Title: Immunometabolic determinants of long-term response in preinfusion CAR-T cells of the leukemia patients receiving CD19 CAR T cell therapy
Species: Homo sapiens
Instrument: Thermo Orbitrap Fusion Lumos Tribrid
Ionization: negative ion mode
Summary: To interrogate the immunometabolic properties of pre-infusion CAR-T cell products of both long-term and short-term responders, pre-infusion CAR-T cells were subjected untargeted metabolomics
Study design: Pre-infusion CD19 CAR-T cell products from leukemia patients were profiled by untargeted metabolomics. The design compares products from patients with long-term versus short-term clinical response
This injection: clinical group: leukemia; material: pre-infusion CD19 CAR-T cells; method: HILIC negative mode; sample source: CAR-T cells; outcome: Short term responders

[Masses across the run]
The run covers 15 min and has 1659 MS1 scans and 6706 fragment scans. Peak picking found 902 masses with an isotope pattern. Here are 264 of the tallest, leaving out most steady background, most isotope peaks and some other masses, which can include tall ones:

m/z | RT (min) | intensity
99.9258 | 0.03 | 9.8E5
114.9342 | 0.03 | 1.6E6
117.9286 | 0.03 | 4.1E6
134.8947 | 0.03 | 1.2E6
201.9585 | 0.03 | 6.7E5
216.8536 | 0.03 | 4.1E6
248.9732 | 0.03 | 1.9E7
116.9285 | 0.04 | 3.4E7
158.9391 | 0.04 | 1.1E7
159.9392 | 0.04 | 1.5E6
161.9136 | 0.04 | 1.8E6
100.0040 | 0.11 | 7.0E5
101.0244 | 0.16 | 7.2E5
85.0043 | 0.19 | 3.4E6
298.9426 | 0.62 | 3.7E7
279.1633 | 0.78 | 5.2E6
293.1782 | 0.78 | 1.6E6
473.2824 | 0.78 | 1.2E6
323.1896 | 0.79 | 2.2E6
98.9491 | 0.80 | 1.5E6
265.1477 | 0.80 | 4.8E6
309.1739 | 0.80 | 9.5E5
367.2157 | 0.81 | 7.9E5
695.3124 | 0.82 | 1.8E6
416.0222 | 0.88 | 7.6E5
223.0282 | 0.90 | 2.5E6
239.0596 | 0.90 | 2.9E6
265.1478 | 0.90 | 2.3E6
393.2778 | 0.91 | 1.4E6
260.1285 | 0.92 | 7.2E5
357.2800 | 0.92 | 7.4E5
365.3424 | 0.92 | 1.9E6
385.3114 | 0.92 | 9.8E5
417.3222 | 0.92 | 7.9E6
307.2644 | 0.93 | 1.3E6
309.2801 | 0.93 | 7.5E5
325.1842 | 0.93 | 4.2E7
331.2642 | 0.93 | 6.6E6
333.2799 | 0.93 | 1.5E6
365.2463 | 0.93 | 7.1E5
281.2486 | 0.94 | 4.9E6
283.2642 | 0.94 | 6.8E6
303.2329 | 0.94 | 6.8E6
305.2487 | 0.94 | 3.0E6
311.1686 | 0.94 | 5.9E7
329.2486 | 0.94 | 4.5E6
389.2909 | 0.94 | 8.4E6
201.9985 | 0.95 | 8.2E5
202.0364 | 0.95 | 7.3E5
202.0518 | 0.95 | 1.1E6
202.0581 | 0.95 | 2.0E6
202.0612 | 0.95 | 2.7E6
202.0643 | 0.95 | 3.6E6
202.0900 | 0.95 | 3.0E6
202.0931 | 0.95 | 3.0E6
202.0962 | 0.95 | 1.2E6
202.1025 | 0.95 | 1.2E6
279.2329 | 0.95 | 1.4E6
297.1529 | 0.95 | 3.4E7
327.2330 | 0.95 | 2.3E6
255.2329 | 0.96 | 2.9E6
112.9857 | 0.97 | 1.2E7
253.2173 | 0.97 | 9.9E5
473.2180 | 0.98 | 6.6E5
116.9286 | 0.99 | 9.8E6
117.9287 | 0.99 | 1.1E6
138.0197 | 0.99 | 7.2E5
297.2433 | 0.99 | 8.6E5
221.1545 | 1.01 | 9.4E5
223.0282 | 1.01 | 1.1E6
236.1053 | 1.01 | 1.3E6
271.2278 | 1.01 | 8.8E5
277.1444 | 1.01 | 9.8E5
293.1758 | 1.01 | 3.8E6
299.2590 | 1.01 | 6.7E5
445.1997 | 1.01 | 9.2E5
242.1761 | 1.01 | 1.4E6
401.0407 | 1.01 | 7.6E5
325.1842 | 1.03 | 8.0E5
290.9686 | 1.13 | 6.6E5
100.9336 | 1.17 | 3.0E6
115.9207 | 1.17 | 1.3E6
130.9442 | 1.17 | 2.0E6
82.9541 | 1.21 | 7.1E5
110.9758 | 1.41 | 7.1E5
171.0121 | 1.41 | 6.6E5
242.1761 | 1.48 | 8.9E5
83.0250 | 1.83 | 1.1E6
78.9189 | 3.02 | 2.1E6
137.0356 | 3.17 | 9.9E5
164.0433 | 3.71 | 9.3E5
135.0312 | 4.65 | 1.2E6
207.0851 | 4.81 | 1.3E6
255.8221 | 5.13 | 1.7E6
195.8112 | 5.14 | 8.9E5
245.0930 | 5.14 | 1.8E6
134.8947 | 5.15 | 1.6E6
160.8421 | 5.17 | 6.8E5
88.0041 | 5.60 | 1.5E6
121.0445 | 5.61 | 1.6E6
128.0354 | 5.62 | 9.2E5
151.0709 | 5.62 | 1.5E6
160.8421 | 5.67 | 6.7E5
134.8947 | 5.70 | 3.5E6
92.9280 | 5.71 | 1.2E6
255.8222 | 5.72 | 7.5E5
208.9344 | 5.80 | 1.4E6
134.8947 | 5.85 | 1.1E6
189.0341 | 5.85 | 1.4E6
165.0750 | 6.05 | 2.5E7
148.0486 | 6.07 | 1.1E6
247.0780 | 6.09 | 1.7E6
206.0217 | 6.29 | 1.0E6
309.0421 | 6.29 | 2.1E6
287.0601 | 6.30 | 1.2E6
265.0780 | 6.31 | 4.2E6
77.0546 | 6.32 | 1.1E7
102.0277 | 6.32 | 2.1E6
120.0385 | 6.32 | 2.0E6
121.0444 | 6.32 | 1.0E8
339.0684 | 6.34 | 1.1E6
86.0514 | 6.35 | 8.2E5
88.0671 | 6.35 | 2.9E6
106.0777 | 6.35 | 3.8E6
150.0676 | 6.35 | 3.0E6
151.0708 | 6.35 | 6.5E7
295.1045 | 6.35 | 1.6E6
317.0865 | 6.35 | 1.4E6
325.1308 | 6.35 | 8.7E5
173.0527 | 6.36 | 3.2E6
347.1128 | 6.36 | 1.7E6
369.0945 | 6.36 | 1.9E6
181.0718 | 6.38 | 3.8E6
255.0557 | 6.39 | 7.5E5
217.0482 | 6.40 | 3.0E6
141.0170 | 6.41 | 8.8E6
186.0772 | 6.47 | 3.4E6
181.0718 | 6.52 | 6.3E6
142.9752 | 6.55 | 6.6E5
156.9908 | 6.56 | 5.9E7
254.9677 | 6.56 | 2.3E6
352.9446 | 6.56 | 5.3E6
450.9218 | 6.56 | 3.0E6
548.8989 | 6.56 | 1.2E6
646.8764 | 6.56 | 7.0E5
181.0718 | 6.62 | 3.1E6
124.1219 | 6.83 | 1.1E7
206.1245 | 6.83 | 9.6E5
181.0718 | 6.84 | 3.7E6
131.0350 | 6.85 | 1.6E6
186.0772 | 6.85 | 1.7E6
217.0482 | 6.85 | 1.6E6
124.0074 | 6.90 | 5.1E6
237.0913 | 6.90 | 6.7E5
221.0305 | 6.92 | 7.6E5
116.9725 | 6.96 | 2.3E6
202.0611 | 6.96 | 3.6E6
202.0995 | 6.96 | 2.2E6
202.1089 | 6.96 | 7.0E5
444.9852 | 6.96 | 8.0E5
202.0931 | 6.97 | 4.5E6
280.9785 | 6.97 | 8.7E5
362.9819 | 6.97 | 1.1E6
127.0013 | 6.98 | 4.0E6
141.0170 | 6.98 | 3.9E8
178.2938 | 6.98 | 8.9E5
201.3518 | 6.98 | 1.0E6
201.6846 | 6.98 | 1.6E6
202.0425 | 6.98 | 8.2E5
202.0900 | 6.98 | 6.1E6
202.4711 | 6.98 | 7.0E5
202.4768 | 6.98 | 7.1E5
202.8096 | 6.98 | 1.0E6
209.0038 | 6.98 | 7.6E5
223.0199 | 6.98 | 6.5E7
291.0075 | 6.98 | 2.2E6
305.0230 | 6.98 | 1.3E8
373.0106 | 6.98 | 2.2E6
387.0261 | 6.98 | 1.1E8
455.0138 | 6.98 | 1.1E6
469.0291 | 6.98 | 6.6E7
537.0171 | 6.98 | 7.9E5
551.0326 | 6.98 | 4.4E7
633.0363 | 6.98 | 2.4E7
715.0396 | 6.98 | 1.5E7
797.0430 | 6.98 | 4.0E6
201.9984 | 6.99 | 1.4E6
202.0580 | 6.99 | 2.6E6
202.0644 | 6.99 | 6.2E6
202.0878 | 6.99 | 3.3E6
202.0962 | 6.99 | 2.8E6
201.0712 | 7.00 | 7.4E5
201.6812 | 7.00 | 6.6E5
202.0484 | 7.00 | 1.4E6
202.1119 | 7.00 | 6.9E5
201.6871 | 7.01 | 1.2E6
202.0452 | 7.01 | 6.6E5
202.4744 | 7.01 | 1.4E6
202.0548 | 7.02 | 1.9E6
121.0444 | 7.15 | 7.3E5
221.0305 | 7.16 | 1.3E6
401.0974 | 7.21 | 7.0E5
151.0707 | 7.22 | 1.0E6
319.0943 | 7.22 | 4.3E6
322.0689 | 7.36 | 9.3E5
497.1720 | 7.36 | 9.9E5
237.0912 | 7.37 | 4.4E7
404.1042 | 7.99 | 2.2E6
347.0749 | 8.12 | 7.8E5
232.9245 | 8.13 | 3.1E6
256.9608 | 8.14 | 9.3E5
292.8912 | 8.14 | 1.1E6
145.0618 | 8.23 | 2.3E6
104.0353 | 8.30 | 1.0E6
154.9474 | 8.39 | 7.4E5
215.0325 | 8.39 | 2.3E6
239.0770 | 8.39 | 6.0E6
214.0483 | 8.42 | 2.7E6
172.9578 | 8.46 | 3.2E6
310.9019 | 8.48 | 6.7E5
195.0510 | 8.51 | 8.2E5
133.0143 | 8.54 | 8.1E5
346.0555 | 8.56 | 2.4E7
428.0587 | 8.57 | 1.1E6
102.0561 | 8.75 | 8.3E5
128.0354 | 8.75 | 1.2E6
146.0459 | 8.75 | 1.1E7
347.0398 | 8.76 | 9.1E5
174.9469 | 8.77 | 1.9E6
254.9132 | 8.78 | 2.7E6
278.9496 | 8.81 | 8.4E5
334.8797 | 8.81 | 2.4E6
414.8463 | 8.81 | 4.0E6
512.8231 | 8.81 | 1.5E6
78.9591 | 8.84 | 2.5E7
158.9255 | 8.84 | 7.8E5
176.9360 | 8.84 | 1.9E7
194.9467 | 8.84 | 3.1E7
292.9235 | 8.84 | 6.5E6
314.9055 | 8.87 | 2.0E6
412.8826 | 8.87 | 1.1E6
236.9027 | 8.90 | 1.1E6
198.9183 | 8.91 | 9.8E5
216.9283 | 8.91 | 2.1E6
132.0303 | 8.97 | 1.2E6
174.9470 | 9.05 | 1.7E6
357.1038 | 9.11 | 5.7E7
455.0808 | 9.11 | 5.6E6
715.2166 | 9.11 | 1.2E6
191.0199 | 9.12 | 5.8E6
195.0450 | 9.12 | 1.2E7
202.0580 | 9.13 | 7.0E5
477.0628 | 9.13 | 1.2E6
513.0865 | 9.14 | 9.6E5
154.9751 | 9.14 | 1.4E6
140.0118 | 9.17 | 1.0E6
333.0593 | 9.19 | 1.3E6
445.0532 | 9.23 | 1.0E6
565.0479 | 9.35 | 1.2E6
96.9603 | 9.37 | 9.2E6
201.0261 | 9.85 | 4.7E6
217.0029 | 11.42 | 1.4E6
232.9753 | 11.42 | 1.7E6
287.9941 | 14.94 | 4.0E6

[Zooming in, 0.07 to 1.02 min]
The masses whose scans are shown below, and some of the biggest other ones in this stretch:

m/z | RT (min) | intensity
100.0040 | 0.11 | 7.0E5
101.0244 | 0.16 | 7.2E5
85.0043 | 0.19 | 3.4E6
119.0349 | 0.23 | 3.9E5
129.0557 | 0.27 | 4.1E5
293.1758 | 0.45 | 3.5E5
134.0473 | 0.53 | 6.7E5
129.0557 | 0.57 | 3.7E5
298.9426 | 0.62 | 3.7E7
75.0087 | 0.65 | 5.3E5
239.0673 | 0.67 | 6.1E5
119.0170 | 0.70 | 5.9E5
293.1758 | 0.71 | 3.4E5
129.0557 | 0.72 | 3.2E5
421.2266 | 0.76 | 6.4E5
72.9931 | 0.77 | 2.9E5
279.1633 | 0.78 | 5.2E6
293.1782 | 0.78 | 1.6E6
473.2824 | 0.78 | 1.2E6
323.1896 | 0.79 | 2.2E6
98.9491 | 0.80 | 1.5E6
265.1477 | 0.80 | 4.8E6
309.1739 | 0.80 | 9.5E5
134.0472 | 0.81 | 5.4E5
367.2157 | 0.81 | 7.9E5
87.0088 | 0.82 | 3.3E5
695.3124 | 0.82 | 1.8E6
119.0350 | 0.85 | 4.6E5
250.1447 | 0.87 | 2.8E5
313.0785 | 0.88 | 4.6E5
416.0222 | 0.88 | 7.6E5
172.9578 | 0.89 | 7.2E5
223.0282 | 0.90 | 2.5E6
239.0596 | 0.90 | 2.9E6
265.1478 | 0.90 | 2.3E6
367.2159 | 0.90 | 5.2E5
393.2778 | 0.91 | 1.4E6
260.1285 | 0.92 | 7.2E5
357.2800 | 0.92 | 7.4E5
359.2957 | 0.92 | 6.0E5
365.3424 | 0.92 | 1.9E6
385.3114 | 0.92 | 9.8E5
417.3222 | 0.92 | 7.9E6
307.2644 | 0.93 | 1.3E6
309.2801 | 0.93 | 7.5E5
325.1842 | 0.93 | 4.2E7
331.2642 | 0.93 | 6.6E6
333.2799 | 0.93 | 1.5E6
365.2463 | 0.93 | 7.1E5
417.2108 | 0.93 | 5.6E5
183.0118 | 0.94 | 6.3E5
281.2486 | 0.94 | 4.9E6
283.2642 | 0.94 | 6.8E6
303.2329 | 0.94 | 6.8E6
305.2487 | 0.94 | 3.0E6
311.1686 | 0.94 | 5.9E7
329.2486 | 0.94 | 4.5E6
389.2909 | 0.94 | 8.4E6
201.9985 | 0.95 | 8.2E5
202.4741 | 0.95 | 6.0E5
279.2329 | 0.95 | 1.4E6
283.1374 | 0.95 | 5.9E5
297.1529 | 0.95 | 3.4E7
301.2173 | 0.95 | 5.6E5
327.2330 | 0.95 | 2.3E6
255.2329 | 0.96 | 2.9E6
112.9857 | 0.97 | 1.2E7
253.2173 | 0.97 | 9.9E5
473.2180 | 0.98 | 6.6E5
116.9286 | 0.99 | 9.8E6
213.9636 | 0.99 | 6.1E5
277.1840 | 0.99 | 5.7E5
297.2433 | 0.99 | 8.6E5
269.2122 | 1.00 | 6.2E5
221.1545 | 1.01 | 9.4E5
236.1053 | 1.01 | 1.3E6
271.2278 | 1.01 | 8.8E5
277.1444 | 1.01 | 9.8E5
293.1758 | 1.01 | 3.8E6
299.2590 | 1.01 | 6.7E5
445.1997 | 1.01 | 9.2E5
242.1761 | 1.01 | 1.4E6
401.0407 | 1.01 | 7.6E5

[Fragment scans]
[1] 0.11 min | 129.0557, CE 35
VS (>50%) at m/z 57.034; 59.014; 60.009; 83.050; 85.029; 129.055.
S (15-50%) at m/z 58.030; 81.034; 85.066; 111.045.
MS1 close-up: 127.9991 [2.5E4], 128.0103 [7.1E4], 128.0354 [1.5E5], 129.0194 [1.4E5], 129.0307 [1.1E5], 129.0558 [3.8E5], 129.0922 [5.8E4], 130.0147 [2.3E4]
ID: Composition C6H9O3-; not identified further. Estimated probability 1.00.
Assigned peaks: 57.034 C3H5O- (C3H4O2 lost) | 59.014 C2H3O2- (C4H6O lost) | 81.034 C5H5O- (CH4O2 lost) | 83.050 C5H7O- (CH2O2 lost) | 85.029 C4H5O2- (C2H4O lost) | 85.066 C5H9O- (CO2 lost) | 111.045 C6H7O2- (H2O lost) | 129.055 C6H9O3- precursor

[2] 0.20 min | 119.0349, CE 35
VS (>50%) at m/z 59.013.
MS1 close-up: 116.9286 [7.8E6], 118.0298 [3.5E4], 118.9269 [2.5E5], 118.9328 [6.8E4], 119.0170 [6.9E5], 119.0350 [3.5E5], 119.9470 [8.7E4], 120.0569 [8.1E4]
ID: Composition C4H7O4-; not identified further. Estimated probability 1.00.
Assigned peaks: 59.013 C2H3O2- (C2H4O2 lost)

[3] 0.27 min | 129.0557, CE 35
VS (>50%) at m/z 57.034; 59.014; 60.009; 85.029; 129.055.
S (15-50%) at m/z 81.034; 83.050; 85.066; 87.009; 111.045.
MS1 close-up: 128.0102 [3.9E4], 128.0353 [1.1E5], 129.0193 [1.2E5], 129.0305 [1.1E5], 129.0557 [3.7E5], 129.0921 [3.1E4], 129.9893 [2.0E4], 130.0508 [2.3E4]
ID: Composition C6H9O3-; not identified further. Estimated probability 1.00.
Assigned peaks: 57.034 C3H5O- (C3H4O2 lost) | 59.014 C2H3O2- (C4H6O lost) | 81.034 C5H5O- (CH4O2 lost) | 83.050 C5H7O- (CH2O2 lost) | 85.029 C4H5O2- (C2H4O lost) | 85.066 C5H9O- (CO2 lost) | 87.009 C3H3O3- (C3H6 lost) | 111.045 C6H7O2- (H2O lost) | 129.055 C6H9O3- precursor

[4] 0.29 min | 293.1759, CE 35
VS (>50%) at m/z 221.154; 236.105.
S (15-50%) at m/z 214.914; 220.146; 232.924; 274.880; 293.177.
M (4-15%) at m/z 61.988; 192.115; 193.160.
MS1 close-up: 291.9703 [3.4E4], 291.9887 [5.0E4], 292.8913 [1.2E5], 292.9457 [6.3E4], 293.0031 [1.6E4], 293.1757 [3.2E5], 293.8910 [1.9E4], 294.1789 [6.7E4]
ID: Composition C17H25O4-; not identified further. Estimated probability 1.00.
Assigned peaks: 192.115 C12H16O2-• | 193.160 C13H21O- | 220.146 C14H20O2-• | 221.154 C14H21O2- (C3H4O2 lost) | 236.105 C13H16O4-• | 293.177 C17H25O4- precursor

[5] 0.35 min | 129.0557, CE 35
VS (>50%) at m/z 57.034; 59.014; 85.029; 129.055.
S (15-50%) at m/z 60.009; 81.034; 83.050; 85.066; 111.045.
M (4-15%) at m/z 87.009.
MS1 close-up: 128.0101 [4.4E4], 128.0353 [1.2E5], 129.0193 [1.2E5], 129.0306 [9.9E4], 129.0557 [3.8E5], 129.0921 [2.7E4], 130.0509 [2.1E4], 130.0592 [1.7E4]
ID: Composition C6H9O3-; not identified further. Estimated probability 1.00.
Assigned peaks: 57.034 C3H5O- (C3H4O2 lost) | 59.014 C2H3O2- (C4H6O lost) | 81.034 C5H5O- (CH4O2 lost) | 83.050 C5H7O- (CH2O2 lost) | 85.029 C4H5O2- (C2H4O lost) | 85.066 C5H9O- (CO2 lost) | 87.009 C3H3O3- (C3H6 lost) | 111.045 C6H7O2- (H2O lost) | 129.055 C6H9O3- precursor

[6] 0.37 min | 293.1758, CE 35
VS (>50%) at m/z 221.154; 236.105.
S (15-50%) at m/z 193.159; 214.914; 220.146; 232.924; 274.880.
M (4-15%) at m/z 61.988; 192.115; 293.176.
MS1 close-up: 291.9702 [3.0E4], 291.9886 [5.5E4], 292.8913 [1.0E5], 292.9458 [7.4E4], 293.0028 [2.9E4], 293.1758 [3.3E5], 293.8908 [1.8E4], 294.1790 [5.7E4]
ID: Composition C17H25O4-; not identified further. Estimated probability 1.00. Class: Prenol lipids.
Assigned peaks: 192.115 C12H16O2-• | 193.159 C13H21O- | 220.146 C14H20O2-• | 221.154 C14H21O2- (C3H4O2 lost) | 236.105 C13H16O4-• | 293.176 C17H25O4- precursor

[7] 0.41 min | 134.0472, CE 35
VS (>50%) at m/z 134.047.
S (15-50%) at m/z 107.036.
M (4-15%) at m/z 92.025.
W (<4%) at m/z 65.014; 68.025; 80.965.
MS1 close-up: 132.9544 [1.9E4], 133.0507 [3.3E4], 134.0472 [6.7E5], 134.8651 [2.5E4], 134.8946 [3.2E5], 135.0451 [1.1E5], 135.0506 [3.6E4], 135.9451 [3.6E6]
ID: Best structure, with high confidence: Adenine, Nc1nc[nH]c2ncnc1-2 (C5H5N5, [M-H]-). Estimated probability 0.95.
Assigned peaks: 65.014 C3HN2- (C2H3N3 lost) | 92.025 C4H2N3- (CH2N2 lost) | 107.036 C4H3N4- (HCN lost) | 134.047 C5H4N5- precursor
Chance of each structure for C5H5N5 [M-H]-: 0.95 Adenine, Nc1nc[nH]c2ncnc1-2 | 0.05 something else

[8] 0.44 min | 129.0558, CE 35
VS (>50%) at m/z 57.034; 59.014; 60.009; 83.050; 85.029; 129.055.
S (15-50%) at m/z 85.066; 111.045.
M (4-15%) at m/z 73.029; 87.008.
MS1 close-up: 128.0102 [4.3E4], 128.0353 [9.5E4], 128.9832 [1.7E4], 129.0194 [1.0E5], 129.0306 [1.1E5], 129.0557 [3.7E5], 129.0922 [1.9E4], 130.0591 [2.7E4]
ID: Composition C6H9O3-; not identified further. Estimated probability 1.00.
Assigned peaks: 57.034 C3H5O- (C3H4O2 lost) | 59.014 C2H3O2- (C4H6O lost) | 73.029 C3H5O2- (C3H4O lost) | 83.050 C5H7O- (CH2O2 lost) | 85.029 C4H5O2- (C2H4O lost) | 85.066 C5H9O- (CO2 lost) | 87.008 C3H3O3- (C3H6 lost) | 111.045 C6H7O2- (H2O lost) | 129.055 C6H9O3- precursor

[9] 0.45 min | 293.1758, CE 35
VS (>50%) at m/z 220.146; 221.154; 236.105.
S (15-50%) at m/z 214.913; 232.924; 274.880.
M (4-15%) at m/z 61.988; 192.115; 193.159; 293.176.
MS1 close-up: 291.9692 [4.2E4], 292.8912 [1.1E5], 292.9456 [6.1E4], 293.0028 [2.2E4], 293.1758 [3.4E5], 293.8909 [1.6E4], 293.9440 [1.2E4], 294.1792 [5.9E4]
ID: Composition C17H25O4-; not identified further. Estimated probability 1.00.
Assigned peaks: 192.115 C12H16O2-• | 193.159 C13H21O- | 220.146 C14H20O2-• | 221.154 C14H21O2- (C3H4O2 lost) | 236.105 C13H16O4-• | 293.176 C17H25O4- precursor

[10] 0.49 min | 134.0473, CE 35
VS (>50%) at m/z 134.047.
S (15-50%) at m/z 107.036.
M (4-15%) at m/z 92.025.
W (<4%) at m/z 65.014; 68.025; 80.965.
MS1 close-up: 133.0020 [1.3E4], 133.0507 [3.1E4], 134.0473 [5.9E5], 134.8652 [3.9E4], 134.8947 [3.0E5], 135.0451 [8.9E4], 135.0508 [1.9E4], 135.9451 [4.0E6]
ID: Best structure, with high confidence: Adenine, Nc1nc[nH]c2ncnc1-2 (C5H5N5, [M-H]-). Estimated probability 0.95.
Assigned peaks: 65.014 C3HN2- (C2H3N3 lost) | 92.025 C4H2N3- (CH2N2 lost) | 107.036 C4H3N4- (HCN lost) | 134.047 C5H4N5- precursor
Chance of each structure for C5H5N5 [M-H]-: 0.95 Adenine, Nc1nc[nH]c2ncnc1-2 | 0.05 something else

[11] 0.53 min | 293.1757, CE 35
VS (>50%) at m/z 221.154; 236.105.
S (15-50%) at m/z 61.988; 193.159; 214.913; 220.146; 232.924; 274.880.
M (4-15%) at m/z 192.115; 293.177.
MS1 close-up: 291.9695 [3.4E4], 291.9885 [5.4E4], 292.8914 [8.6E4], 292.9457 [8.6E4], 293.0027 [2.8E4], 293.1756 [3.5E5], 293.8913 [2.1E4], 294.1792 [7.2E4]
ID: Composition C17H25O4-; not identified further. Estimated probability 1.00. Class: Prenol lipids.
Assigned peaks: 193.159 C13H21O- | 220.146 C14H20O2-• | 221.154 C14H21O2- (C3H4O2 lost) | 236.105 C13H16O4-• | 293.177 C17H25O4- precursor

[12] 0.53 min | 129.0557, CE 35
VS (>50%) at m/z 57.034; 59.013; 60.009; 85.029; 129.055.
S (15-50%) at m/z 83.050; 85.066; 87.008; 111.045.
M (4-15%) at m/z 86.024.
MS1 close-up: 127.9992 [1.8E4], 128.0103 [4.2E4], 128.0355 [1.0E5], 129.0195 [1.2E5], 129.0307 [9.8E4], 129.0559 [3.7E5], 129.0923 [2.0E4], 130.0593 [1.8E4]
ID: Composition C6H9O3-; not identified further. Estimated probability 1.00.
Assigned peaks: 57.034 C3H5O- (C3H4O2 lost) | 59.013 C2H3O2- (C4H6O lost) | 83.050 C5H7O- (CH2O2 lost) | 85.029 C4H5O2- (C2H4O lost) | 85.066 C5H9O- (CO2 lost) | 87.008 C3H3O3- (C3H6 lost) | 111.045 C6H7O2- (H2O lost) | 129.055 C6H9O3- precursor

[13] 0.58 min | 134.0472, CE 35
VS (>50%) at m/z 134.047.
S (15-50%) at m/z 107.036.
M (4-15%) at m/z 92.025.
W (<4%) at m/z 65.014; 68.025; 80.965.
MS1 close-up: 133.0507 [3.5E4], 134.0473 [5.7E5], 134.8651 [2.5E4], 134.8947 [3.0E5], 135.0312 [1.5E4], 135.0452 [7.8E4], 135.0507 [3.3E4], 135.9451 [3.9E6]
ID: Best structure, with high confidence: Adenine, Nc1nc[nH]c2ncnc1-2 (C5H5N5, [M-H]-). Estimated probability 0.95.
Assigned peaks: 65.014 C3HN2- (C2H3N3 lost) | 92.025 C4H2N3- (CH2N2 lost) | 107.036 C4H3N4- (HCN lost) | 134.047 C5H4N5- precursor
Chance of each structure for C5H5N5 [M-H]-: 0.95 Adenine, Nc1nc[nH]c2ncnc1-2 | 0.05 something else

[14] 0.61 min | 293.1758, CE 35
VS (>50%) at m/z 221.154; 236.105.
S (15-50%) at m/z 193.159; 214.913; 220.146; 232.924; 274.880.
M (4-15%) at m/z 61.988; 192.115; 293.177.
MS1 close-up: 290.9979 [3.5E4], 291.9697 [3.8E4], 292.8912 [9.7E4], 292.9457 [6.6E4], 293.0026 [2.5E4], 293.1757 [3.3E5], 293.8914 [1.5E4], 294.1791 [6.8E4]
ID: Composition C17H25O4-; not identified further. Estimated probability 1.00.
Assigned peaks: 192.115 C12H16O2-• | 193.159 C13H21O- | 220.146 C14H20O2-• | 221.154 C14H21O2- (C3H4O2 lost) | 236.105 C13H16O4-• | 293.177 C17H25O4- precursor

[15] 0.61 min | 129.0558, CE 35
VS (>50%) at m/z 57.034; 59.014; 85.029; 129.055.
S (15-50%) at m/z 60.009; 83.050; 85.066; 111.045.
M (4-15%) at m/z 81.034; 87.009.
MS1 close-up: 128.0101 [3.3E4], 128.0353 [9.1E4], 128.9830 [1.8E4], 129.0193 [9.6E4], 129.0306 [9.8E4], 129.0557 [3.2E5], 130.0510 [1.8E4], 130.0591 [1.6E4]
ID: Composition C6H9O3-; not identified further. Estimated probability 1.00.
Assigned peaks: 57.034 C3H5O- (C3H4O2 lost) | 59.014 C2H3O2- (C4H6O lost) | 81.034 C5H5O- (CH4O2 lost) | 83.050 C5H7O- (CH2O2 lost) | 85.029 C4H5O2- (C2H4O lost) | 85.066 C5H9O- (CO2 lost) | 87.009 C3H3O3- (C3H6 lost) | 111.045 C6H7O2- (H2O lost) | 129.055 C6H9O3- precursor

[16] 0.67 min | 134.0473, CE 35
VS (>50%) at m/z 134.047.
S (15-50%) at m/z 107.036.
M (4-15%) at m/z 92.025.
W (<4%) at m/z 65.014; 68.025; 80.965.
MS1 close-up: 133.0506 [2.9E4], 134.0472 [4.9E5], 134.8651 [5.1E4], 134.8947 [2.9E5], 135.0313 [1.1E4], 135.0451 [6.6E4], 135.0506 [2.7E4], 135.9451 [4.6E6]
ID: Best structure, with high confidence: Adenine, Nc1nc[nH]c2ncnc1-2 (C5H5N5, [M-H]-). Estimated probability 0.95.
Assigned peaks: 65.014 C3HN2- (C2H3N3 lost) | 92.025 C4H2N3- (CH2N2 lost) | 107.036 C4H3N4- (HCN lost) | 134.047 C5H4N5- precursor
Chance of each structure for C5H5N5 [M-H]-: 0.95 Adenine, Nc1nc[nH]c2ncnc1-2 | 0.05 something else

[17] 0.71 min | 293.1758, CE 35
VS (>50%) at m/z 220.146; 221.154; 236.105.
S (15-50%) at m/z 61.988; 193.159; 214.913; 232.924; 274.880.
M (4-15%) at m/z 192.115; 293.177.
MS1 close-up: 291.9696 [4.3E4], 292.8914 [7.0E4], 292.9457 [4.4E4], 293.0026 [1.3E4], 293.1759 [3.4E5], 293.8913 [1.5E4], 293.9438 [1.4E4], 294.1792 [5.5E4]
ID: Composition C17H25O4-; not identified further. Estimated probability 1.00. Class: Prenol lipids.
Assigned peaks: 192.115 C12H16O2-• | 193.159 C13H21O- | 220.146 C14H20O2-• | 221.154 C14H21O2- (C3H4O2 lost) | 236.105 C13H16O4-• | 293.177 C17H25O4- precursor

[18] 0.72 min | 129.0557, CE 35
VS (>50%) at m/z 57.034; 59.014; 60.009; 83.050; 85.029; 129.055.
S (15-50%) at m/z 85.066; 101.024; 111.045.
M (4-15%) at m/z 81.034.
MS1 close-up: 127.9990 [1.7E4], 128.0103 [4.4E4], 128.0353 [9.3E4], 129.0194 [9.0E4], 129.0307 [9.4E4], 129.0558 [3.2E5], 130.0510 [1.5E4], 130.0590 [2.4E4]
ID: Composition C6H9O3-; not identified further. Estimated probability 1.00.
Assigned peaks: 57.034 C3H5O- (C3H4O2 lost) | 59.014 C2H3O2- (C4H6O lost) | 81.034 C5H5O- (CH4O2 lost) | 83.050 C5H7O- (CH2O2 lost) | 85.029 C4H5O2- (C2H4O lost) | 85.066 C5H9O- (CO2 lost) | 101.024 C4H5O3- (C2H4 lost) | 111.045 C6H7O2- (H2O lost) | 129.055 C6H9O3- precursor

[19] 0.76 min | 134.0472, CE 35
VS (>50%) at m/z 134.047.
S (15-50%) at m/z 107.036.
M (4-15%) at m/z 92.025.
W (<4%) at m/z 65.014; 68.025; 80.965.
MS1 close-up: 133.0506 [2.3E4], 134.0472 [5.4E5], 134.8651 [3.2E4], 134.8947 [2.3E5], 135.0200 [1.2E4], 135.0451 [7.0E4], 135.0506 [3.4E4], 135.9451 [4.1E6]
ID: Best structure, with high confidence: Adenine, Nc1nc[nH]c2ncnc1-2 (C5H5N5, [M-H]-). Estimated probability 0.95.
Assigned peaks: 65.014 C3HN2- (C2H3N3 lost) | 92.025 C4H2N3- (CH2N2 lost) | 107.036 C4H3N4- (HCN lost) | 134.047 C5H4N5- precursor
Chance of each structure for C5H5N5 [M-H]-: 0.95 Adenine, Nc1nc[nH]c2ncnc1-2 | 0.05 something else

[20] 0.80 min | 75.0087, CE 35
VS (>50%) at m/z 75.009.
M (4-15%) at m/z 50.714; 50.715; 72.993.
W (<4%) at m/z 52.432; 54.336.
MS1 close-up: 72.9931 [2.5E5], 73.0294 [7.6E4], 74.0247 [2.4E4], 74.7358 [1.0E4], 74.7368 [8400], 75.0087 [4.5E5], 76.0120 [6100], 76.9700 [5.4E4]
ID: Composition C2H3O3-; not identified further. A better scan would help confirm this.

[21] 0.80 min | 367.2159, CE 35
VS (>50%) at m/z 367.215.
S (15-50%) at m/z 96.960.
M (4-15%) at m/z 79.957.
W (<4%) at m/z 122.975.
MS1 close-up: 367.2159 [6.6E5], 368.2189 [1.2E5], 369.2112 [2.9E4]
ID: [M-H]- of C17H36O6S; a weak lead is 2-(2-tridecoxyethoxy)ethyl hydrogen sulfate, CCCCCCCCCCCCCOCCOCCOS(=O)(=O)O or something close to it. Estimated probability 0.57.
Assigned peaks: 96.960 HO4S- | 122.975 C2H3O4S- | 367.215 C17H35O6S- precursor

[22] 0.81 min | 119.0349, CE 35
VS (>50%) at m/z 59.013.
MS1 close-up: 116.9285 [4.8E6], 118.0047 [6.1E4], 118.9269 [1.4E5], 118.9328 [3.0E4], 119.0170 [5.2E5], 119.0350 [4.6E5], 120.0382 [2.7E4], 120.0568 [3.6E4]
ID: Composition C4H7O4-; not identified further. Estimated probability 1.00. The spectrum may be mixed.
Assigned peaks: 59.013 C2H3O2- (C2H4O2 lost)

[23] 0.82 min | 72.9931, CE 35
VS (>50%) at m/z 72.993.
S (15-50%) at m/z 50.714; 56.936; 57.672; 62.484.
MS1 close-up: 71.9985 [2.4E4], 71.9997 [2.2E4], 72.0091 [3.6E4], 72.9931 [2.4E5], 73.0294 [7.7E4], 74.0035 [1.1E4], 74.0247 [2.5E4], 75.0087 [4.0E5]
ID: Composition C2HO3-; not identified further. May be an in-source fragment.

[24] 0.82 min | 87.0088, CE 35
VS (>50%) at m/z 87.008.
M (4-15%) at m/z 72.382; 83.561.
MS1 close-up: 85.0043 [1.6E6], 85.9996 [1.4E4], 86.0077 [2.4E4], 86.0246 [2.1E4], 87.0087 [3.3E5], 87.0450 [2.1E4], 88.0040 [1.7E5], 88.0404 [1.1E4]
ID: Composition C3H3O3-; not identified further. A better scan would help confirm this.

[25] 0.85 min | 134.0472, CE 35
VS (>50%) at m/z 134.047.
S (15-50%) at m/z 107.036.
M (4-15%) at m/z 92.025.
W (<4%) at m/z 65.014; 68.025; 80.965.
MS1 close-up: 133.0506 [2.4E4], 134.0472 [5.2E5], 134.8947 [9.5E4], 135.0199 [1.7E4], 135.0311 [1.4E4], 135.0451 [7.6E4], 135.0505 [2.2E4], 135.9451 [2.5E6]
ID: Best structure, with high confidence: Adenine, Nc1nc[nH]c2ncnc1-2 (C5H5N5, [M-H]-). Estimated probability 0.95.
Assigned peaks: 65.014 C3HN2- (C2H3N3 lost) | 92.025 C4H2N3- (CH2N2 lost) | 107.036 C4H3N4- (HCN lost) | 134.047 C5H4N5- precursor
Chance of each structure for C5H5N5 [M-H]-: 0.95 Adenine, Nc1nc[nH]c2ncnc1-2 | 0.05 something else

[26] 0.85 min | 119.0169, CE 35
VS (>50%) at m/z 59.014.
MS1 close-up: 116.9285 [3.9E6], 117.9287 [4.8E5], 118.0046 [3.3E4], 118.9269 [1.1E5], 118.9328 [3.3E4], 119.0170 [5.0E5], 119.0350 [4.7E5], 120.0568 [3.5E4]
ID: C4H7O2S-; most likely C4H8O2S as [M-H]-. No structure assigned. A better scan would help confirm this. Estimated probability 0.83. The spectrum may be mixed.
Assigned peaks: 59.014 C2H3O2- (C2H4S lost)
Chance of each structure for C4H8O2S [M-H]-: 0.25 3-(Methylthio)propionic acid, CSCCC(=O)O | 0.03 2-sulfanylethyl acetate, CC(=O)OCCS | 0.72 something else

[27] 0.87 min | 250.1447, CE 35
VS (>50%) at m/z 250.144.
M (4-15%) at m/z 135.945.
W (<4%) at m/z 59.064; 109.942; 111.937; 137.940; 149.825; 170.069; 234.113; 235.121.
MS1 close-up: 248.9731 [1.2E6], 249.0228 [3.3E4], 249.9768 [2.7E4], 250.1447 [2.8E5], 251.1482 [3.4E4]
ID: Composition C14H20NO3-; not identified further. A better scan would help confirm this.

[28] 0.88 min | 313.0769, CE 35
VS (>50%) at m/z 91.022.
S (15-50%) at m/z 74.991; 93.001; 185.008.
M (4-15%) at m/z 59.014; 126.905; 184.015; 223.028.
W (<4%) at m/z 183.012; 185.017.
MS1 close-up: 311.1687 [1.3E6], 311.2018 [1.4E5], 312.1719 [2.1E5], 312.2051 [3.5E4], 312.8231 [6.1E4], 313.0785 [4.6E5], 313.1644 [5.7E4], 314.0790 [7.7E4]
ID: Formula candidates: C15H13N4O2S- 0.13.

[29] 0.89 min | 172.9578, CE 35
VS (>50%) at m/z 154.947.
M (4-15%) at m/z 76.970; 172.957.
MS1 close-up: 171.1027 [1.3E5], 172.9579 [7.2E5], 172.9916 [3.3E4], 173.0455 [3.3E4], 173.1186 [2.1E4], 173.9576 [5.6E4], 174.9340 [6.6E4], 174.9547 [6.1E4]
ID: Precursor loses H2O to 154.947. Formula candidates: C5H2ClN2OS- 0.38.

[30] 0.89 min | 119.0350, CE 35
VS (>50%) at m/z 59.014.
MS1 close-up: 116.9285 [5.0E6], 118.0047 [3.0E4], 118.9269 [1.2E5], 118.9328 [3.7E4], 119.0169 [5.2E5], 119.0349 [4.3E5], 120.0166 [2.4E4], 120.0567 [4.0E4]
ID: Composition C4H7O4-; not identified further. A better scan would help confirm this. Estimated probability 0.98. The spectrum may be mixed.
Assigned peaks: 59.014 C2H3O2- (C2H4O2 lost)

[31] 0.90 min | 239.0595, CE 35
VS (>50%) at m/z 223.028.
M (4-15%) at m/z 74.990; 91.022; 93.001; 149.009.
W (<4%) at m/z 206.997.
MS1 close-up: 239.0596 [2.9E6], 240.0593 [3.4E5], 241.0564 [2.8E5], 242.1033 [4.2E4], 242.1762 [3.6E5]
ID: Formula candidates: C8H15O6S- 0.46.

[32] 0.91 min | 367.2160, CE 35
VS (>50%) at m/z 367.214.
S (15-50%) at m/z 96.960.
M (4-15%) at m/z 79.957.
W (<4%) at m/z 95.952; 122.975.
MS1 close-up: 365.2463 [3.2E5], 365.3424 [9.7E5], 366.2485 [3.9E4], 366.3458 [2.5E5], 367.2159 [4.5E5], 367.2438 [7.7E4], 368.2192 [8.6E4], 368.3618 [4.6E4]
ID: [M-H]- of C17H36O6S; a weak lead is 2-(2-tridecoxyethoxy)ethyl hydrogen sulfate, CCCCCCCCCCCCCOCCOCCOS(=O)(=O)O or something close to it. Estimated probability 0.57.
Assigned peaks: 96.960 HO4S- | 122.975 C2H3O4S- | 367.214 C17H35O6S- precursor

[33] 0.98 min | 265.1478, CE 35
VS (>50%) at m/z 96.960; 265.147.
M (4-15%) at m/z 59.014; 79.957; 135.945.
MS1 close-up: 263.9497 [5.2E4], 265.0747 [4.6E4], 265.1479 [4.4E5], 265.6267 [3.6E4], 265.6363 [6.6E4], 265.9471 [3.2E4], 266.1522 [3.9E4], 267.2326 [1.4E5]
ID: [M-H]- of C12H26O4S; probably Dodecyl sulfate, CCCCCCCCCCCCOS(=O)(=O)O or a near isomer. Estimated probability 0.79.
Assigned peaks: 59.014 C2H3O2- | 96.960 HO4S- | 265.147 C12H25O4S- precursor

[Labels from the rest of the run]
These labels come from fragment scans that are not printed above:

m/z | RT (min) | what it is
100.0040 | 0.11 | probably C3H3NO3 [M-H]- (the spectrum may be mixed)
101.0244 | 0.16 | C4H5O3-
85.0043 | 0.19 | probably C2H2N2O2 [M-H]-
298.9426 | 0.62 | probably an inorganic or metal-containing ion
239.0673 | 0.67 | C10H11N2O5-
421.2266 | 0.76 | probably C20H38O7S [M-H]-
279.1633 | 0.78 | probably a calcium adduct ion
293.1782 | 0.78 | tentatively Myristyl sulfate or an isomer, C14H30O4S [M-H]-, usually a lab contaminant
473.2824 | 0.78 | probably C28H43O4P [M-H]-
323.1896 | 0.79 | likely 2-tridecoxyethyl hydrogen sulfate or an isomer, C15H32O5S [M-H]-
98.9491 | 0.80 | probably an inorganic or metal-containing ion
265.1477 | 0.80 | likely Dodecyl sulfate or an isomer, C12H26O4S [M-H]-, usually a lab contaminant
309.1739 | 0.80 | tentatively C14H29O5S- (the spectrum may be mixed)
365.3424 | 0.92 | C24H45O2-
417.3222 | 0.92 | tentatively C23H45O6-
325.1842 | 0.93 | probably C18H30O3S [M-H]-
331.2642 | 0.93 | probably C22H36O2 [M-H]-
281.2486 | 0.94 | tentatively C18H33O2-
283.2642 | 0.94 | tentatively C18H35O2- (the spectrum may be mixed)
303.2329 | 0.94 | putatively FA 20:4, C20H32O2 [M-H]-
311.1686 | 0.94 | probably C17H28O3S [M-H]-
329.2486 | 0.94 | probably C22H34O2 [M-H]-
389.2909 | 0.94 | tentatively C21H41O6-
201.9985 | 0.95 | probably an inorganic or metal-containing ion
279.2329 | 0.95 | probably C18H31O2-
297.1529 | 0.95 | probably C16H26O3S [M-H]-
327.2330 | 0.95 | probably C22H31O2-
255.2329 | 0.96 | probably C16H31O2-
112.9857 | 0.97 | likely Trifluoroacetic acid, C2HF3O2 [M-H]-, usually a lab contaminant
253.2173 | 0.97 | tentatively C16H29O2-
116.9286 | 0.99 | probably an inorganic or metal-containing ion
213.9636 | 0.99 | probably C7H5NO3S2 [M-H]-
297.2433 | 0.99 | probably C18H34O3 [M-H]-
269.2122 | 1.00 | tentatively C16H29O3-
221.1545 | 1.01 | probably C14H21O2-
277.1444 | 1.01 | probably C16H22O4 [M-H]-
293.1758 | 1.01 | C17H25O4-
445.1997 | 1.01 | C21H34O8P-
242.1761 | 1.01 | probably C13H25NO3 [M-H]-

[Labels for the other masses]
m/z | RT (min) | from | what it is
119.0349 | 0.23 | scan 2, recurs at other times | C4H7O4- (perhaps background, or a peak's tail)
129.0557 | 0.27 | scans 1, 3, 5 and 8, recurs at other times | C6H9O3- (perhaps background, or a peak's tail)
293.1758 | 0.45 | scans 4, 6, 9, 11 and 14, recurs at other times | C17H25O4- (perhaps background, or a peak's tail)
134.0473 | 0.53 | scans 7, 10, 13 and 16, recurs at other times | Adenine, C5H5N5 [M-H]- (perhaps background, or a peak's tail)
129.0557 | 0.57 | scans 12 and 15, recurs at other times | C6H9O3- (perhaps background, or a peak's tail)
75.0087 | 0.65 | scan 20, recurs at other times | probably C2H3O3- (perhaps background, or a peak's tail)
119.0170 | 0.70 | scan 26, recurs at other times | probably C4H8O2S [M-H]- (the spectrum may be mixed) (perhaps background, or a peak's tail)
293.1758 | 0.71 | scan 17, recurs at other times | C17H25O4- (perhaps background, or a peak's tail)
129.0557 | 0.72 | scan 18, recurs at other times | C6H9O3- (perhaps background, or a peak's tail)
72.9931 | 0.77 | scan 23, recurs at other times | probably C2HO3- (perhaps background, or a peak's tail)
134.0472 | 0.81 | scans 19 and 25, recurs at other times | Adenine, C5H5N5 [M-H]- (perhaps background, or a peak's tail)
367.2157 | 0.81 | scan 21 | tentatively 2-(2-tridecoxyethoxy)ethyl hydrogen sulfate or an isomer, C17H36O6S [M-H]-, usually a lab contaminant
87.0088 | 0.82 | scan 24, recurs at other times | probably C3H3O3- (perhaps background, or a peak's tail)
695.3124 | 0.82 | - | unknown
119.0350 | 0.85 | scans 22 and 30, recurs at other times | C4H7O4- (the spectrum may be mixed) (perhaps background, or a peak's tail)
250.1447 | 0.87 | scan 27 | probably C14H20NO3-
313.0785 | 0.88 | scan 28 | unknown
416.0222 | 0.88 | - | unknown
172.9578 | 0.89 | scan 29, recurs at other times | unknown (perhaps background, or a peak's tail)
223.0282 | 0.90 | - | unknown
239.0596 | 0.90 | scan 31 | unknown
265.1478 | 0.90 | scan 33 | likely Dodecyl sulfate or an isomer, C12H26O4S [M-H]-, usually a lab contaminant
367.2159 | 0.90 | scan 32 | tentatively 2-(2-tridecoxyethoxy)ethyl hydrogen sulfate or an isomer, C17H36O6S [M-H]-, usually a lab contaminant
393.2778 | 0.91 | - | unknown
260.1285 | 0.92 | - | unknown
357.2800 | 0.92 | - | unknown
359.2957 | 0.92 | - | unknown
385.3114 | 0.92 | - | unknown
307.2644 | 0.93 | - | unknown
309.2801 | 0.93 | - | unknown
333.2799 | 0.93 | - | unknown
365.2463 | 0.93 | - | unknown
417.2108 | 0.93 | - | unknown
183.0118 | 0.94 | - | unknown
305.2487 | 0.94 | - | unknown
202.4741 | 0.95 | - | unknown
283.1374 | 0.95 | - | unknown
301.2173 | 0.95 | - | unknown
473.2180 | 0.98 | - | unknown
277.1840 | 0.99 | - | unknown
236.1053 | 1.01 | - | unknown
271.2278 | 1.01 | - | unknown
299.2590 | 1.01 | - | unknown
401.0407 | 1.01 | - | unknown